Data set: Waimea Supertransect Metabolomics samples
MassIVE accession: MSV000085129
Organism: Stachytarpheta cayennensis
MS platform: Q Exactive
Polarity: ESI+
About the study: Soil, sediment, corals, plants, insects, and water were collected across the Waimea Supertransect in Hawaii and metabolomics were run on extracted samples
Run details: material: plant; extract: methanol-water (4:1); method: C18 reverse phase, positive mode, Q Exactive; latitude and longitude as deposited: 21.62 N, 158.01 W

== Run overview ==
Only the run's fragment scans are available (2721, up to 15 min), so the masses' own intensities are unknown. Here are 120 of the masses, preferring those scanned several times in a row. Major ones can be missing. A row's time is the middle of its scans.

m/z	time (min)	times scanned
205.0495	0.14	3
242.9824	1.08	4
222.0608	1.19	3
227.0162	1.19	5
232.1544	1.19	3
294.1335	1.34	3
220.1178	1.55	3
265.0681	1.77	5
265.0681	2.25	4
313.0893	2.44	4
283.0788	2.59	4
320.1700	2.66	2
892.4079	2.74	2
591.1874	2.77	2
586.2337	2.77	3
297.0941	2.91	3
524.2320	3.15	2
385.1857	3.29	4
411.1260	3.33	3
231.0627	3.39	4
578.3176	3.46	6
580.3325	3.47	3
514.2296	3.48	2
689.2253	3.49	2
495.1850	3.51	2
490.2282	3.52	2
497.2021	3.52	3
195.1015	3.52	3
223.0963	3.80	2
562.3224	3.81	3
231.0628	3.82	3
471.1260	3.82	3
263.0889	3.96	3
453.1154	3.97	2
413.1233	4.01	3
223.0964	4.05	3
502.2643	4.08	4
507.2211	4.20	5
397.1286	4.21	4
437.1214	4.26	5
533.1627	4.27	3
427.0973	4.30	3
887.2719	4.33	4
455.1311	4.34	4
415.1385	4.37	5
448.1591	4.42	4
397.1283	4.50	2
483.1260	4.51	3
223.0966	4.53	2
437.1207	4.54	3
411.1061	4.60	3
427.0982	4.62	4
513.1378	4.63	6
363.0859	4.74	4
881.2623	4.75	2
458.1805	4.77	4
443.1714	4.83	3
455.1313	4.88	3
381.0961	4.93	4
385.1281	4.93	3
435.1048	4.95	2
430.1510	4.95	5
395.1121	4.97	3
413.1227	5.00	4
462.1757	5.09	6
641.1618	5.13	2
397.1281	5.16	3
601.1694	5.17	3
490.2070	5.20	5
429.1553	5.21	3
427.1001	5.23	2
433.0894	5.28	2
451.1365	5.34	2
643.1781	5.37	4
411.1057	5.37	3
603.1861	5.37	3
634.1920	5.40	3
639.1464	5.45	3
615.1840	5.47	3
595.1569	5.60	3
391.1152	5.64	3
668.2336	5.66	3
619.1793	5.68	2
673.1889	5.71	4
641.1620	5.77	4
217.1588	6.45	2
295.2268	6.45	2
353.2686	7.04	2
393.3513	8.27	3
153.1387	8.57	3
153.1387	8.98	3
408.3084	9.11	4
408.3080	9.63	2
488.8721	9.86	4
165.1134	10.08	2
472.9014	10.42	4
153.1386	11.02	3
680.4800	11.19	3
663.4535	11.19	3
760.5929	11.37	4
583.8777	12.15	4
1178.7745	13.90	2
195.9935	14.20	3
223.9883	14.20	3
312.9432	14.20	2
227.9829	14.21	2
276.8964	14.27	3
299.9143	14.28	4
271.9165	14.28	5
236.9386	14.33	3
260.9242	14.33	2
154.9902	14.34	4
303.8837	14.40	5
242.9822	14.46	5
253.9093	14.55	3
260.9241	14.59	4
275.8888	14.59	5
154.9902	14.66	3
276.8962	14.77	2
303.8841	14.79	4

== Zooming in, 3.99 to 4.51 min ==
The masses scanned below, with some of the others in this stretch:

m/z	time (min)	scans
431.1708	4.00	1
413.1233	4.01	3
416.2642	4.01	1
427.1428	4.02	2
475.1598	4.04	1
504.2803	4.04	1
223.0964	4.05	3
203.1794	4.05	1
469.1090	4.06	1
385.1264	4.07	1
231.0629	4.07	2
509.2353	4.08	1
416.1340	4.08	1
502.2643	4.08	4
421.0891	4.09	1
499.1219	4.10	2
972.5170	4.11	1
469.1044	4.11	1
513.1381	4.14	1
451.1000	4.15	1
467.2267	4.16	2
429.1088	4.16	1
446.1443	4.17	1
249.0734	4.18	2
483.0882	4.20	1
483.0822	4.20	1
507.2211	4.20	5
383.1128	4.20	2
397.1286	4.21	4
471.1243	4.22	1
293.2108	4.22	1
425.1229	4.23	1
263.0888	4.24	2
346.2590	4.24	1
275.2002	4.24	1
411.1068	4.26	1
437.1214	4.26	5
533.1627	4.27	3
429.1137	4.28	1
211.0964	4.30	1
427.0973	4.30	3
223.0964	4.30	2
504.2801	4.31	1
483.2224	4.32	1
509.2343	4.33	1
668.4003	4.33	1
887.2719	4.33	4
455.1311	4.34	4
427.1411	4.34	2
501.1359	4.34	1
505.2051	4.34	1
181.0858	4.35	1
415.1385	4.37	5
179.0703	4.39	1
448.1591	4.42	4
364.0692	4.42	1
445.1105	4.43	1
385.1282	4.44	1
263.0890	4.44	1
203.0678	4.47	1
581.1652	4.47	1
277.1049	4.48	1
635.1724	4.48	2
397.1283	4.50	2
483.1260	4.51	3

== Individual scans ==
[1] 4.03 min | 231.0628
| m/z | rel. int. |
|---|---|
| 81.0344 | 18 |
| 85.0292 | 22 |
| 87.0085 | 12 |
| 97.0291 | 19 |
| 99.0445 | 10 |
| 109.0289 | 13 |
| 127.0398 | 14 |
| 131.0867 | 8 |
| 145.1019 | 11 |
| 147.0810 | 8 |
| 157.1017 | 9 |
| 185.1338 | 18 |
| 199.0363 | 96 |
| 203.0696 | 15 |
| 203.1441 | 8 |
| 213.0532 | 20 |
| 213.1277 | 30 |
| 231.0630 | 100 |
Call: C11H12NaO4+; most likely C11H12O4 as [M+Na]+. No structure assigned. A better scan would help confirm this. (p = 0.79).
Peak formulas, by exact mass: 81.0344 C5H5O+; 85.0292 C4H5O2+; 87.0085 C3H3O3+; 97.0291 C5H5O2+; 99.0445 C5H7O2+; 109.0289 C6H5O2+; 127.0398 C6H7O3+; 147.0810 C10H11O+ (loss of CHNaO3); 199.0363 C10H8NaO3+ (loss of CH4O); 213.0532 C11H10NaO3+ (loss of H2O); 231.0630 C11H12NaO4+ (precursor)

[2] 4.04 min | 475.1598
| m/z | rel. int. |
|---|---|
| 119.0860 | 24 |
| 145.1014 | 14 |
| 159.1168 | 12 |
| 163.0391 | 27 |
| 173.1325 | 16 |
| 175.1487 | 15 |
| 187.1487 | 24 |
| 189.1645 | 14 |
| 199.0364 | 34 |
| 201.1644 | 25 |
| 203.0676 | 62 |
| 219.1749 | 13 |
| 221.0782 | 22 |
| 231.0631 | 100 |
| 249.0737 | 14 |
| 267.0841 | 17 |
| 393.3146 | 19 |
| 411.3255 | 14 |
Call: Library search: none. No formula scored well. By mass alone: 173.1325 C13H17+, 159.1168 C12H15+, 145.1014 C11H13+, 119.0860 C9H11+.

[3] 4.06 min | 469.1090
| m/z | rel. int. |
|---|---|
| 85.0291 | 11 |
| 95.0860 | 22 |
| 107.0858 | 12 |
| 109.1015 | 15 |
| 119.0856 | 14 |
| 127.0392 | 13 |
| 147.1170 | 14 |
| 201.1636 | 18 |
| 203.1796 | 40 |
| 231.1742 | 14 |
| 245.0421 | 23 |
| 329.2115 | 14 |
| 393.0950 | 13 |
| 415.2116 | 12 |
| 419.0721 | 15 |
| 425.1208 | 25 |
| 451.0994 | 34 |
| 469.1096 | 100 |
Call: C22H22NaO10+; most likely C22H22O10 as [M+Na]+. No structure assigned. Another ion of the same compound would help confirm this. (p = 0.81).
Peak formulas, by exact mass: 85.0291 C4H5O2+; 95.0860 C7H11+; 107.0858 C8H11+; 109.1015 C8H13+; 119.0856 C9H11+; 127.0392 C6H7O3+; 147.1170 C11H15+; 245.0421 C11H10NaO5+; 393.0950 C20H18NaO7+ (loss of C2H4O3); 425.1208 C21H22NaO8+ (loss of CO2); 451.0994 C22H20NaO9+ (loss of H2O); 469.1096 C22H22NaO10+ (precursor)

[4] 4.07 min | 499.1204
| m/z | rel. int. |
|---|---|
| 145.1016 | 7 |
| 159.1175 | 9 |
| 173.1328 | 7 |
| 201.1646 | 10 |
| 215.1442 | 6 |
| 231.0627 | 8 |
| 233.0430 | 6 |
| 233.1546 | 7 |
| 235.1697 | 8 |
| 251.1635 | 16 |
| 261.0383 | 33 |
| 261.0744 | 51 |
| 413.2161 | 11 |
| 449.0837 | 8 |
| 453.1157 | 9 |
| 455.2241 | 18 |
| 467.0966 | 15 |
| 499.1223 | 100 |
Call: C23H24NaO11+; most likely C23H24O11 as [M+Na]+. No structure assigned. (p = 0.86).
Peak formulas, by exact mass: 145.1016 C11H13+; 159.1175 C12H15+; 173.1328 C13H17+; 201.1646 C15H21+; 215.1442 C15H19O+; 231.0627 C11H12NaO4+; 233.0430 C10H10NaO5+; 233.1546 C15H21O2+; 261.0383 C11H10NaO6+; 261.0744 C12H14NaO5+; 453.1157 C22H22NaO9+ (loss of CH2O2); 467.0966 C22H20NaO10+ (loss of CH4O); 499.1223 C23H24NaO11+ (precursor)

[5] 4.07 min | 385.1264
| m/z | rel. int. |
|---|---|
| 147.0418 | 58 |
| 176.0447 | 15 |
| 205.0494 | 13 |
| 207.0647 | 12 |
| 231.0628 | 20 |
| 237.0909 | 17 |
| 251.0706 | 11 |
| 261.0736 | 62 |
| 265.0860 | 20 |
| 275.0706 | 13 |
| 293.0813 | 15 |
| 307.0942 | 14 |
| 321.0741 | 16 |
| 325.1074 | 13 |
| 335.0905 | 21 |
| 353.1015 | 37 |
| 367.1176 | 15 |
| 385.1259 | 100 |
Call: Ion formula probably C19H22NaO7+. (p = 0.72).
Peak formulas, by exact mass: 147.0418 C7H8NaO2+; 176.0447 C8H9NaO3+•; 205.0494 C11H9O4+; 207.0647 C11H11O4+; 231.0628 C11H12NaO4+; 237.0909 C16H13O2+; 251.0706 C16H11O3+; 261.0736 C12H14NaO5+; 265.0860 C17H13O3+; 275.0706 C18H11O3+; 293.0813 C18H13O4+; 307.0942 C17H16NaO4+ (loss of C2H6O3); 325.1074 C19H17O5+; 385.1259 C19H22NaO7+ (precursor)

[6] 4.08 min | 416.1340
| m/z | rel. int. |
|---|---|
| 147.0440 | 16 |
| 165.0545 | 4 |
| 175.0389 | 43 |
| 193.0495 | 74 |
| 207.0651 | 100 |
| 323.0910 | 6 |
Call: C21H22NO8+; most likely C21H18O8 as [M+NH4]+. No structure assigned. (p = 0.86).
Peak formulas, by exact mass: 147.0440 C9H7O2+; 165.0545 C9H9O3+; 175.0389 C10H7O3+; 193.0495 C10H9O4+; 207.0651 C11H11O4+

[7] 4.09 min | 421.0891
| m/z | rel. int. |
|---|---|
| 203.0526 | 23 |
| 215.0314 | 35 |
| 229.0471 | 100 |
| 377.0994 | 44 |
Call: Elutes with scan 6, and the two masses fit one molecule, C21H18O8, as [M+NH4]+ there and [M+Na]+ here. So this ion is probably C21H18NaO8+.
Peak formulas, by exact mass: 215.0314 C10H8NaO4+; 229.0471 C11H10NaO4+; 377.0994 C20H18NaO6+ (loss of CO2)

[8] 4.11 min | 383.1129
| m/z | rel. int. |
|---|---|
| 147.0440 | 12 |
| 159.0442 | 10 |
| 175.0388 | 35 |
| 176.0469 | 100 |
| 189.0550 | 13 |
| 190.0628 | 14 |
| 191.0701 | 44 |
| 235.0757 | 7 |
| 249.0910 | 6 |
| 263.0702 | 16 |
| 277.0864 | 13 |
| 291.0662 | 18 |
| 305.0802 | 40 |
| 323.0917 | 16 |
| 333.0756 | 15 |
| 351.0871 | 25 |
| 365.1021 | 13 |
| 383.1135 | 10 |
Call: C21H19O7+; most likely C21H18O7 as [M+H]+. No structure assigned. (p = 0.72).
Peak formulas, by exact mass: 147.0440 C9H7O2+; 159.0442 C10H7O2+; 175.0388 C10H7O3+; 176.0469 C10H8O3+•; 189.0550 C11H9O3+; 190.0628 C11H10O3+•; 191.0701 C11H11O3+; 235.0757 C16H11O2+; 249.0910 C17H13O2+; 263.0702 C17H11O3+; 277.0864 C18H13O3+; 291.0662 C18H11O4+ (loss of C3H8O3); 323.0917 C19H15O5+ (loss of C2H4O2); 333.0756 C20H13O5+; 351.0871 C20H15O6+ (loss of CH4O); 365.1021 C21H17O6+ (loss of H2O); 383.1135 C21H19O7+ (precursor)

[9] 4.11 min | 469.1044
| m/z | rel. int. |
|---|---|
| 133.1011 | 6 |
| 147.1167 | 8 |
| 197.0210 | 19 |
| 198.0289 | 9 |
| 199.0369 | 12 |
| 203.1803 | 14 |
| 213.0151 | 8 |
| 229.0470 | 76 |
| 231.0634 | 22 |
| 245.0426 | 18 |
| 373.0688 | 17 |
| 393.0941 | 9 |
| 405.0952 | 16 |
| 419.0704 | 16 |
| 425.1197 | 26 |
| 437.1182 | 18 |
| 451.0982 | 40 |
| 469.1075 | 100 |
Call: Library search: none. No formula scored well. By mass alone: 147.1167 C11H15+, 133.1011 C10H13+.

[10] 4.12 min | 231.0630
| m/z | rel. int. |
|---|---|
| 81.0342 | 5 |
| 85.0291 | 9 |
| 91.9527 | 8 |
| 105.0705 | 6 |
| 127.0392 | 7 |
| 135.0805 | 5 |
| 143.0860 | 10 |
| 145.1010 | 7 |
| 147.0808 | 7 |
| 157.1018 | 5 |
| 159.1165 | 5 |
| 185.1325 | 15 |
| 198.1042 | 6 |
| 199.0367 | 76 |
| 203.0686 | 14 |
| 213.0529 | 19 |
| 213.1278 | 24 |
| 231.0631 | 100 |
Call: Ion formula probably C11H12NaO4+. (p = 0.67).
Peak formulas, by exact mass: 81.0342 C5H5O+; 85.0291 C4H5O2+; 105.0705 C8H9+; 127.0392 C6H7O3+; 135.0805 C9H11O+ (loss of C2HNaO3); 147.0808 C10H11O+ (loss of CHNaO3); 199.0367 C10H8NaO3+ (loss of CH4O); 203.0686 C10H12NaO3+ (loss of CO); 213.0529 C11H10NaO3+ (loss of H2O); 231.0631 C11H12NaO4+ (precursor)

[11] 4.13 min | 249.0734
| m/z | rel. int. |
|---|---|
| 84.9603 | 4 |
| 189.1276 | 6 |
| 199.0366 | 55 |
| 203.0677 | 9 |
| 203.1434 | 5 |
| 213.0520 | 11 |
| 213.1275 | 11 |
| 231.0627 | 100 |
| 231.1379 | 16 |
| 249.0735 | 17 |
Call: Tentatively Genipin, COC(=O)C1=COC(O)C2C(CO)=CCC12 (C11H14O5, [M+Na]+). (p = 0.57). Likely class: Prenol lipids.
Peak formulas, by exact mass: 203.0677 C10H12NaO3+ (loss of CH2O2); 231.0627 C11H12NaO4+ (loss of H2O); 249.0735 C11H14NaO5+ (precursor)
Structure candidates for C11H14O5 [M+Na]+, most likely first: 57% Genipin, COC(=O)C1=COC(O)C2C(CO)=CCC12; 7% COC(=O)C1=C2CCC(C)=C2C(O)OC1O; 36% not listed

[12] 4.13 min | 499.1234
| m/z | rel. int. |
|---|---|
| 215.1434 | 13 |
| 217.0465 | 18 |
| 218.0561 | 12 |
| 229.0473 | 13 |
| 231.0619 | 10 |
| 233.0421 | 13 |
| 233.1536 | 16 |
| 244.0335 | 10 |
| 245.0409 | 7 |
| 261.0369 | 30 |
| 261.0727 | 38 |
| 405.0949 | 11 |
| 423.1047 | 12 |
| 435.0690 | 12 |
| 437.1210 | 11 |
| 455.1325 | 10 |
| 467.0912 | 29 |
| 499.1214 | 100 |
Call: Ion formula probably C23H24NaO11+. (p = 0.54).
Peak formulas, by exact mass: 215.1434 C15H19O+; 218.0561 C10H11NaO4+•; 229.0473 C11H10NaO4+; 233.0421 C10H10NaO5+; 233.1536 C15H21O2+; 261.0369 C11H10NaO6+; 405.0949 C21H18NaO7+ (loss of C2H6O4); 423.1047 C21H20NaO8+ (loss of C2H4O3); 437.1210 C22H22NaO8+ (loss of CH2O3); 455.1325 C22H24NaO9+ (loss of CO2); 499.1214 C23H24NaO11+ (precursor)

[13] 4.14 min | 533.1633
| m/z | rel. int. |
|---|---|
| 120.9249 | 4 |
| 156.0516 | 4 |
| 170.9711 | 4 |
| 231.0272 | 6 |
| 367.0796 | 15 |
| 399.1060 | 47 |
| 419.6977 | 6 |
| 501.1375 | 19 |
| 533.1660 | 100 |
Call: Ion formula probably C24H30NaO12+. A better scan would help confirm this. (p = 0.78).
Peak formulas, by exact mass: 231.0272 C10H8NaO5+; 367.0796 C18H16NaO7+; 399.1060 C19H20NaO8+; 501.1375 C23H26NaO11+ (loss of CH4O); 533.1660 C24H30NaO12+ (precursor)

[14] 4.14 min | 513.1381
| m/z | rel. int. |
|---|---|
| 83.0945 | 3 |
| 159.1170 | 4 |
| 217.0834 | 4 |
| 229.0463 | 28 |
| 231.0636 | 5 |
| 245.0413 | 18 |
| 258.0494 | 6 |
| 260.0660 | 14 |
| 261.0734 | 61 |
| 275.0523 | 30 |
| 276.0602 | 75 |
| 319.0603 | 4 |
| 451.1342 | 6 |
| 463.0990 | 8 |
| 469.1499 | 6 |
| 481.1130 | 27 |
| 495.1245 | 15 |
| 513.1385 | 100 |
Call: C24H26NaO11+; most likely C24H26O11 as [M+Na]+. No structure assigned. (p = 0.83).
Peak formulas, by exact mass: 159.1170 C12H15+; 217.0834 C11H14NaO3+; 231.0636 C11H12NaO4+; 260.0660 C12H13NaO5+•; 261.0734 C12H14NaO5+; 275.0523 C12H12NaO6+; 276.0602 C12H13NaO6+•; 481.1130 C23H22NaO10+ (loss of CH4O); 513.1385 C24H26NaO11+ (precursor)

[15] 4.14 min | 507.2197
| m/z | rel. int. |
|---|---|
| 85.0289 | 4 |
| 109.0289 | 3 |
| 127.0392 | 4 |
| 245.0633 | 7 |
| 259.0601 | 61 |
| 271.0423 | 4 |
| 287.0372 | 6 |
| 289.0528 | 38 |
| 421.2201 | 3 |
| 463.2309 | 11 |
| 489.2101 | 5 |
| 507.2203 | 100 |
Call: Ion formula probably C24H36NaO10+. (p = 0.80). Likely class: Prenol lipids.
Peak formulas, by exact mass: 85.0289 C4H5O2+; 109.0289 C6H5O2+; 127.0392 C6H7O3+; 245.0633 C8H14NaO7+; 259.0601 C14H11O5+; 271.0423 C9H12NaO8+; 287.0372 C9H12NaO9+; 289.0528 C9H14NaO9+; 421.2201 C21H34NaO7+ (loss of C3H2O3); 463.2309 C23H36NaO8+ (loss of CO2); 489.2101 C24H34NaO9+ (loss of H2O); 507.2203 C24H36NaO10+ (precursor)

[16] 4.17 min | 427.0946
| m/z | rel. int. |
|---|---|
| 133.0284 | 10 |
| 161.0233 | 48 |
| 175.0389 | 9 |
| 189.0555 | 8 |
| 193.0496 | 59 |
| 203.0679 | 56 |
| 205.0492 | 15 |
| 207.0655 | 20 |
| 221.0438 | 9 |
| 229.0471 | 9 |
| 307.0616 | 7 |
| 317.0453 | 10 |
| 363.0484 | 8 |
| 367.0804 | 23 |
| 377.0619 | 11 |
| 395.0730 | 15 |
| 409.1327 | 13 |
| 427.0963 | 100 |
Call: Probably not a sample metabolite as such: calcium adduct ion, CaC14H27O10S+. (p = 0.67)

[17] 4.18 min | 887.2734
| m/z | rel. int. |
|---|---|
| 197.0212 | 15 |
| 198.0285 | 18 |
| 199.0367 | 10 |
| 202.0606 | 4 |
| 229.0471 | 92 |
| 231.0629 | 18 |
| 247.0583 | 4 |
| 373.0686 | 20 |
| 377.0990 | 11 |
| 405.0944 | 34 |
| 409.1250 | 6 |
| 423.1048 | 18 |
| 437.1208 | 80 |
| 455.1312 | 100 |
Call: Ion formula probably C44H48NaO18+. (p = 0.70).
Peak formulas, by exact mass: 197.0212 C10H6NaO3+; 198.0285 C10H7NaO3+•; 199.0367 C10H8NaO3+; 229.0471 C11H10NaO4+; 231.0629 C11H12NaO4+; 247.0583 C11H12NaO5+; 373.0686 C20H14NaO6+; 405.0944 C21H18NaO7+; 423.1048 C21H20NaO8+; 437.1208 C22H22NaO8+; 455.1312 C22H24NaO9+

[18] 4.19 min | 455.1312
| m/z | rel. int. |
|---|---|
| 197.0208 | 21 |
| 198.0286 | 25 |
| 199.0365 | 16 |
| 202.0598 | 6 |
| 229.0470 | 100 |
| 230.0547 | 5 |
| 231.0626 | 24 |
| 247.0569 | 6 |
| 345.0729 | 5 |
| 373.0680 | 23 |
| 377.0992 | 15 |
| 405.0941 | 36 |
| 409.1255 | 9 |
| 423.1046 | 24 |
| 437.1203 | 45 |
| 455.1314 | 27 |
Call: Ion formula probably C22H24NaO9+. (p = 0.66).
Peak formulas, by exact mass: 197.0208 C10H6NaO3+; 198.0286 C10H7NaO3+•; 199.0365 C10H8NaO3+; 229.0470 C11H10NaO4+; 231.0626 C11H12NaO4+; 377.0992 C20H18NaO6+ (loss of C2H6O3); 409.1255 C21H22NaO7+ (loss of CH2O2); 423.1046 C21H20NaO8+ (loss of CH4O); 437.1203 C22H22NaO8+ (loss of H2O); 455.1314 C22H24NaO9+ (precursor)

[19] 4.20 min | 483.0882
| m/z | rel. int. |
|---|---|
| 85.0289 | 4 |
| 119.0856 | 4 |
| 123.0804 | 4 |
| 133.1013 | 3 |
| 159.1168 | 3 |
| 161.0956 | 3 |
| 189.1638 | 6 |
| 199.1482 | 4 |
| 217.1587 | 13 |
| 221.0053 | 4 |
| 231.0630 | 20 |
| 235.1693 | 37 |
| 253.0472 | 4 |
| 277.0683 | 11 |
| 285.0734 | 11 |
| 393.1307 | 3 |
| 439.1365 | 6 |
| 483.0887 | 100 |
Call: Ion formula probably C22H20NaO11+. Another ion of the same compound would help confirm this.

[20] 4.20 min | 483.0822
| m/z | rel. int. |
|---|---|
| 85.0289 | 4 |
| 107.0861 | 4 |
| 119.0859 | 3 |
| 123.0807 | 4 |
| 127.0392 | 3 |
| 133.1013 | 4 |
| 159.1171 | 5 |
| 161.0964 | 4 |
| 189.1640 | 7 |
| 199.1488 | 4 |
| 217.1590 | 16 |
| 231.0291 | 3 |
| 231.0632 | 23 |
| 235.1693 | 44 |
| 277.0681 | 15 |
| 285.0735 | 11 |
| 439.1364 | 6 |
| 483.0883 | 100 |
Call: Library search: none. No formula scored well. By mass alone: 159.1171 C12H15+, 133.1013 C10H13+, 127.0392 C6H7O3+, 123.0807 C8H11O+, 119.0859 C9H11+, 107.0861 C8H11+, 85.0289 C4H5O2+.

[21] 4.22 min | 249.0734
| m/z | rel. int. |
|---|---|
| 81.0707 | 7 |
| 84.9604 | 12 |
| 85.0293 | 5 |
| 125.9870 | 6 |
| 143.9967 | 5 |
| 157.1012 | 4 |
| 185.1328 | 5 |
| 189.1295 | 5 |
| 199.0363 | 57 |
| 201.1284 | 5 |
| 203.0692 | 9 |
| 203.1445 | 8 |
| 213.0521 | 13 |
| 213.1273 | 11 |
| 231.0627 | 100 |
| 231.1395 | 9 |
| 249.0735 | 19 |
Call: Tentatively Genipin, COC(=O)C1=COC(O)C2C(CO)=CCC12 (C11H14O5, [M+Na]+). (p = 0.56). Likely class: Prenol lipids.
Peak formulas, by exact mass: 81.0707 C6H9+; 85.0293 C4H5O2+; 203.0692 C10H12NaO3+ (loss of CH2O2); 231.0627 C11H12NaO4+ (loss of H2O); 249.0735 C11H14NaO5+ (precursor)
Structure candidates for C11H14O5 [M+Na]+, most likely first: 56% Genipin, COC(=O)C1=COC(O)C2C(CO)=CCC12; 7% COC(=O)C1=C2CCC(C)=C2C(O)OC1O; 37% not listed

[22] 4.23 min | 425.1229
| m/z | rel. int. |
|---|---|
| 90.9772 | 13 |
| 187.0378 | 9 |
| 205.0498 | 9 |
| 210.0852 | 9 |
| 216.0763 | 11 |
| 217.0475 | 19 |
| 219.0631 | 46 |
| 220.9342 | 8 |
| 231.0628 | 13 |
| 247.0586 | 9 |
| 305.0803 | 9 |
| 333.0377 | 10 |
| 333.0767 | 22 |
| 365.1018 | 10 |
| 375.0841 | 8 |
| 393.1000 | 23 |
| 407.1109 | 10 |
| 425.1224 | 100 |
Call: Ion formula probably C23H21O8+. A better scan would help confirm this.

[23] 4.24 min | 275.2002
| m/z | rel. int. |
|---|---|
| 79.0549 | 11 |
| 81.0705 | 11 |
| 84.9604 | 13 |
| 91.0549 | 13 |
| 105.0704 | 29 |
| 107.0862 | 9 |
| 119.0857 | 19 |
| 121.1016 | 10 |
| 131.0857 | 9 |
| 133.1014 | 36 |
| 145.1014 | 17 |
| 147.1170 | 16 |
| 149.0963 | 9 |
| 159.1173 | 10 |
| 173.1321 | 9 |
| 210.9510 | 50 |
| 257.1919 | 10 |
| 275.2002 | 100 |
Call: Ion formula C18H27O2+; adduct and structure open. (p = 1.00). Likely class: Fatty Acyls.
Peak formulas, by exact mass: 79.0549 C6H7+; 81.0705 C6H9+; 91.0549 C7H7+; 105.0704 C8H9+; 107.0862 C8H11+; 119.0857 C9H11+; 121.1016 C9H13+; 131.0857 C10H11+; 133.1014 C10H13+; 145.1014 C11H13+; 147.1170 C11H15+; 149.0963 C10H13O+; 159.1173 C12H15+; 173.1321 C13H17+; 275.2002 C18H27O2+ (precursor)

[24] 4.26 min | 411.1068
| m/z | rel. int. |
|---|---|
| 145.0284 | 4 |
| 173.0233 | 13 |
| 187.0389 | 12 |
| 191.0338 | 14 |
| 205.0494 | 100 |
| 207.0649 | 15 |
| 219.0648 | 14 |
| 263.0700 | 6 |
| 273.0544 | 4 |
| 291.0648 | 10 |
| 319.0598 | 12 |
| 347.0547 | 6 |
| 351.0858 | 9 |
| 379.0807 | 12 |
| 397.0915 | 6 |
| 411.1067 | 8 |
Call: Ion formula probably C22H19O8+. (p = 0.52).
Peak formulas, by exact mass: 145.0284 C9H5O2+; 187.0389 C11H7O3+; 191.0338 C10H7O4+; 205.0494 C11H9O4+; 207.0649 C11H11O4+; 219.0648 C12H11O4+; 263.0700 C17H11O3+; 291.0648 C18H11O4+; 319.0598 C19H11O5+ (loss of C3H8O3); 347.0547 C20H11O6+; 397.0915 C21H17O8+ (loss of CH2); 411.1067 C22H19O8+ (precursor)

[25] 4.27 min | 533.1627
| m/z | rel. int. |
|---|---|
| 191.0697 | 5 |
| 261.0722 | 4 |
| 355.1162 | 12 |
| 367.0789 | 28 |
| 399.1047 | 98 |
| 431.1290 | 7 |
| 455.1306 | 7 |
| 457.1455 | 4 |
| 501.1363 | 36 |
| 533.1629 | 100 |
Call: Ion formula probably C24H30NaO12+. (p = 0.79).
Peak formulas, by exact mass: 191.0697 C11H11O3+; 355.1162 C18H20NaO6+; 367.0789 C18H16NaO7+; 399.1047 C19H20NaO8+; 501.1363 C23H26NaO11+ (loss of CH4O); 533.1629 C24H30NaO12+ (precursor)

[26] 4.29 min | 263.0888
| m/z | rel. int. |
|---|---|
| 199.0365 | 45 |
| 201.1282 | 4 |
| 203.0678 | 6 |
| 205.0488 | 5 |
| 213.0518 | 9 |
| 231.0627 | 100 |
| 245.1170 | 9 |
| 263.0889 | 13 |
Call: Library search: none. Formula candidates: C12H16NaO5+ 0.09. Losses from the precursor: CH4O to 231.0627.

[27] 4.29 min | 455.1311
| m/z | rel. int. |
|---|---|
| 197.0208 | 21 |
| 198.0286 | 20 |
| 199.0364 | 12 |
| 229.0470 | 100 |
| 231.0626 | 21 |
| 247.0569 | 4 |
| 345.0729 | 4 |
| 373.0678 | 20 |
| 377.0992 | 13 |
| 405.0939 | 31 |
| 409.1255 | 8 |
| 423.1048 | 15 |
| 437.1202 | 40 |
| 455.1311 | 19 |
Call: Ion formula probably C22H24NaO9+. (p = 0.66).
Peak formulas, by exact mass: 197.0208 C10H6NaO3+; 198.0286 C10H7NaO3+•; 199.0364 C10H8NaO3+; 229.0470 C11H10NaO4+; 231.0626 C11H12NaO4+; 377.0992 C20H18NaO6+ (loss of C2H6O3); 409.1255 C21H22NaO7+ (loss of CH2O2); 423.1048 C21H20NaO8+ (loss of CH4O); 437.1202 C22H22NaO8+ (loss of H2O); 455.1311 C22H24NaO9+ (precursor)

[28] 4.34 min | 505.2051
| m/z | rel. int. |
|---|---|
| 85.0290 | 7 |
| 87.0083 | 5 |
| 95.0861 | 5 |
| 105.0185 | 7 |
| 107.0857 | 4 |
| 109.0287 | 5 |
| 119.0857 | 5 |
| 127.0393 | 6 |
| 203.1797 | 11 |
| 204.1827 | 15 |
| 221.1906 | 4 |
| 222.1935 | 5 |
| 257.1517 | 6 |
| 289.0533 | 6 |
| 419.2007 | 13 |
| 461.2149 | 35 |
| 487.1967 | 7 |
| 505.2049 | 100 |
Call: C24H34NaO10+; most likely C24H34O10 as [M+Na]+. No structure assigned. (p = 0.96).
Peak formulas, by exact mass: 85.0290 C4H5O2+; 87.0083 C3H3O3+; 95.0861 C7H11+; 105.0185 C3H5O4+; 107.0857 C8H11+; 109.0287 C6H5O2+; 119.0857 C9H11+; 127.0393 C6H7O3+; 203.1797 C15H23+; 221.1906 C15H25O+; 257.1517 C15H22NaO2+; 289.0533 C9H14NaO9+; 461.2149 C23H34NaO8+ (loss of CO2); 505.2049 C24H34NaO10+ (precursor)

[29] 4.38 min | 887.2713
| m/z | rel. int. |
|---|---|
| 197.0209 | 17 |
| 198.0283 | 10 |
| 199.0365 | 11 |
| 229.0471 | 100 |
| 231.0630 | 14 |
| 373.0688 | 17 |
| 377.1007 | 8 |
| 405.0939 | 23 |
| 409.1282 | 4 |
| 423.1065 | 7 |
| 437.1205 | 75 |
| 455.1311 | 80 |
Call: Ion formula probably C44H48NaO18+. (p = 0.70).
Peak formulas, by exact mass: 197.0209 C10H6NaO3+; 199.0365 C10H8NaO3+; 229.0471 C11H10NaO4+; 231.0630 C11H12NaO4+; 373.0688 C20H14NaO6+; 377.1007 C20H18NaO6+; 409.1282 C23H21O7+; 423.1065 C21H20NaO8+; 437.1205 C22H22NaO8+; 455.1311 C22H24NaO9+

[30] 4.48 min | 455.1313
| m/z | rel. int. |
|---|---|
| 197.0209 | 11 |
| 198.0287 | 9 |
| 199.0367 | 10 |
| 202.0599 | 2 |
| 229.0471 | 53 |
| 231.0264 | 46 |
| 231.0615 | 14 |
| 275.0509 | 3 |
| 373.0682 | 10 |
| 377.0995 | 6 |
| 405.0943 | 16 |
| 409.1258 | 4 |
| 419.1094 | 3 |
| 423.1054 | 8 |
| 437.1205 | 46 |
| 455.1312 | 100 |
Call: Ion formula probably C22H24NaO9+. (p = 0.66).
Peak formulas, by exact mass: 197.0209 C10H6NaO3+; 198.0287 C10H7NaO3+•; 199.0367 C10H8NaO3+; 229.0471 C11H10NaO4+; 231.0264 C10H8NaO5+; 377.0995 C20H18NaO6+ (loss of C2H6O3); 409.1258 C21H22NaO7+ (loss of CH2O2); 423.1054 C21H20NaO8+ (loss of CH4O); 437.1205 C22H22NaO8+ (loss of H2O); 455.1312 C22H24NaO9+ (precursor)

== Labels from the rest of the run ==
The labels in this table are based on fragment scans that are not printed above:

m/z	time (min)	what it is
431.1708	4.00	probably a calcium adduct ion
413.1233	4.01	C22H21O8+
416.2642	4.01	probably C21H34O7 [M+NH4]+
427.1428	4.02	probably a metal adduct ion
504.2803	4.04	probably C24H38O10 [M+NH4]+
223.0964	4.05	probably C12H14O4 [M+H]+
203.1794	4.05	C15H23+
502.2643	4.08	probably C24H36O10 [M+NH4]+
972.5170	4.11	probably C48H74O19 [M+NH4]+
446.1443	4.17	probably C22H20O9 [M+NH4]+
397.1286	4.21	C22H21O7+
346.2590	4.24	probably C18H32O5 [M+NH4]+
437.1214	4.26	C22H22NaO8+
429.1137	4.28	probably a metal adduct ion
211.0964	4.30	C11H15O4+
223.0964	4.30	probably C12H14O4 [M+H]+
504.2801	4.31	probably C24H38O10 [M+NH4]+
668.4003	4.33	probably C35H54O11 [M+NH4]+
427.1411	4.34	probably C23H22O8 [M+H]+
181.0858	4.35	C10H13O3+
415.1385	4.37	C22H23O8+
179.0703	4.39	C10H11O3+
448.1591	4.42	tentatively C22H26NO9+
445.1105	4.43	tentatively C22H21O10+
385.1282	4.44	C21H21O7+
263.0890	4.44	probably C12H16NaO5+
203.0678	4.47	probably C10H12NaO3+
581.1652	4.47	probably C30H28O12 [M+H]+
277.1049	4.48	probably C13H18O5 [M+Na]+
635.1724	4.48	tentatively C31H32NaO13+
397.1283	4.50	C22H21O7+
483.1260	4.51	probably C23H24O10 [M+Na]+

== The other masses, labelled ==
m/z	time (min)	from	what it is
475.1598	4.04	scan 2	not assigned
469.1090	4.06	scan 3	probably C22H22O10 [M+Na]+
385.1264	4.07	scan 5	tentatively C19H22NaO7+
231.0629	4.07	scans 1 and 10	probably C11H12O4 [M+Na]+
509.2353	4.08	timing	probably [M+Na]+ of the molecule that gives 504.2803 (C24H38O10)
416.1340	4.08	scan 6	probably C21H18O8 [M+NH4]+
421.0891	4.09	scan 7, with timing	probably [M+Na]+ of the molecule that gives 416.1340 (C21H18O8)
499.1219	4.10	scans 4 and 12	probably C23H24O11 [M+Na]+
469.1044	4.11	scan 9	not assigned
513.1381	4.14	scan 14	probably C24H26O11 [M+Na]+
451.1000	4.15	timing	probably [M+Na]+ of the molecule that gives 446.1443 (C22H20O9)
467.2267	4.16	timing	probably [M+H-H2O]+ of the molecule that gives 502.2643 (C24H36O10)
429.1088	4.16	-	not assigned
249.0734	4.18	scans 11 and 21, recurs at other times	tentatively Genipin, C11H14O5 [M+Na]+ (perhaps background, or a peak's tail)
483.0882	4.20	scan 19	tentatively C22H20NaO11+
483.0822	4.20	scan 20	not assigned
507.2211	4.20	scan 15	tentatively C24H36NaO10+
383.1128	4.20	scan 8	probably C21H18O7 [M+H]+
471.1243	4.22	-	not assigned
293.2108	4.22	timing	probably [M+H-2H2O]+ of the molecule that gives 346.2590 (C18H32O5)
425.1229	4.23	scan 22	tentatively C23H21O8+
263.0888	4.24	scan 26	not assigned
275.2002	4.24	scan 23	C18H27O2+
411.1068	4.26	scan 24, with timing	probably [M+H-H2O]+ of the molecule that gives 446.1443 (C22H20O9)
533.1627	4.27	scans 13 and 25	tentatively C24H30NaO12+
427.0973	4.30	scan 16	probably a calcium adduct ion
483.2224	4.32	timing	probably [M+H]+ of the molecule that gives 505.2051 (C24H34O10)
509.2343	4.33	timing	probably [M+Na]+ of the molecule that gives 504.2801 (C24H38O10)
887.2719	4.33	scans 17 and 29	tentatively C44H48NaO18+
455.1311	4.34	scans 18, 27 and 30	tentatively C22H24NaO9+
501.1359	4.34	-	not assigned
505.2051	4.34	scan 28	probably C24H34O10 [M+Na]+
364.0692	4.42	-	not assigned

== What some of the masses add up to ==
- At 4.04 min, 2 masses probably come from one molecule, C24H38O10: 504.2803 [M+NH4]+ and 509.2353 [M+Na]+.
- At 4.08 min, 2 masses probably come from one molecule, C21H18O8: 416.1340 [M+NH4]+ and 421.0891 [M+Na]+.
- At 4.08 min, 2 masses probably come from one molecule, C24H36O10: 502.2643 [M+NH4]+ and 467.2267 [M+H-H2O]+.
- At 4.17 min, 3 masses probably come from one molecule, C22H20O9: 446.1443 [M+NH4]+, 451.1000 [M+Na]+ and 411.1068 [M+H-H2O]+.
- At 4.24 min, 2 masses probably come from one molecule, C18H32O5: 346.2590 [M+NH4]+ and 293.2108 [M+H-2H2O]+.
- At 4.31 min, 2 masses probably come from one molecule, C24H38O10: 504.2801 [M+NH4]+ and 509.2343 [M+Na]+.
- At 4.34 min, 2 masses probably come from one molecule, C24H34O10: 505.2051 [M+Na]+ and 483.2224 [M+H]+.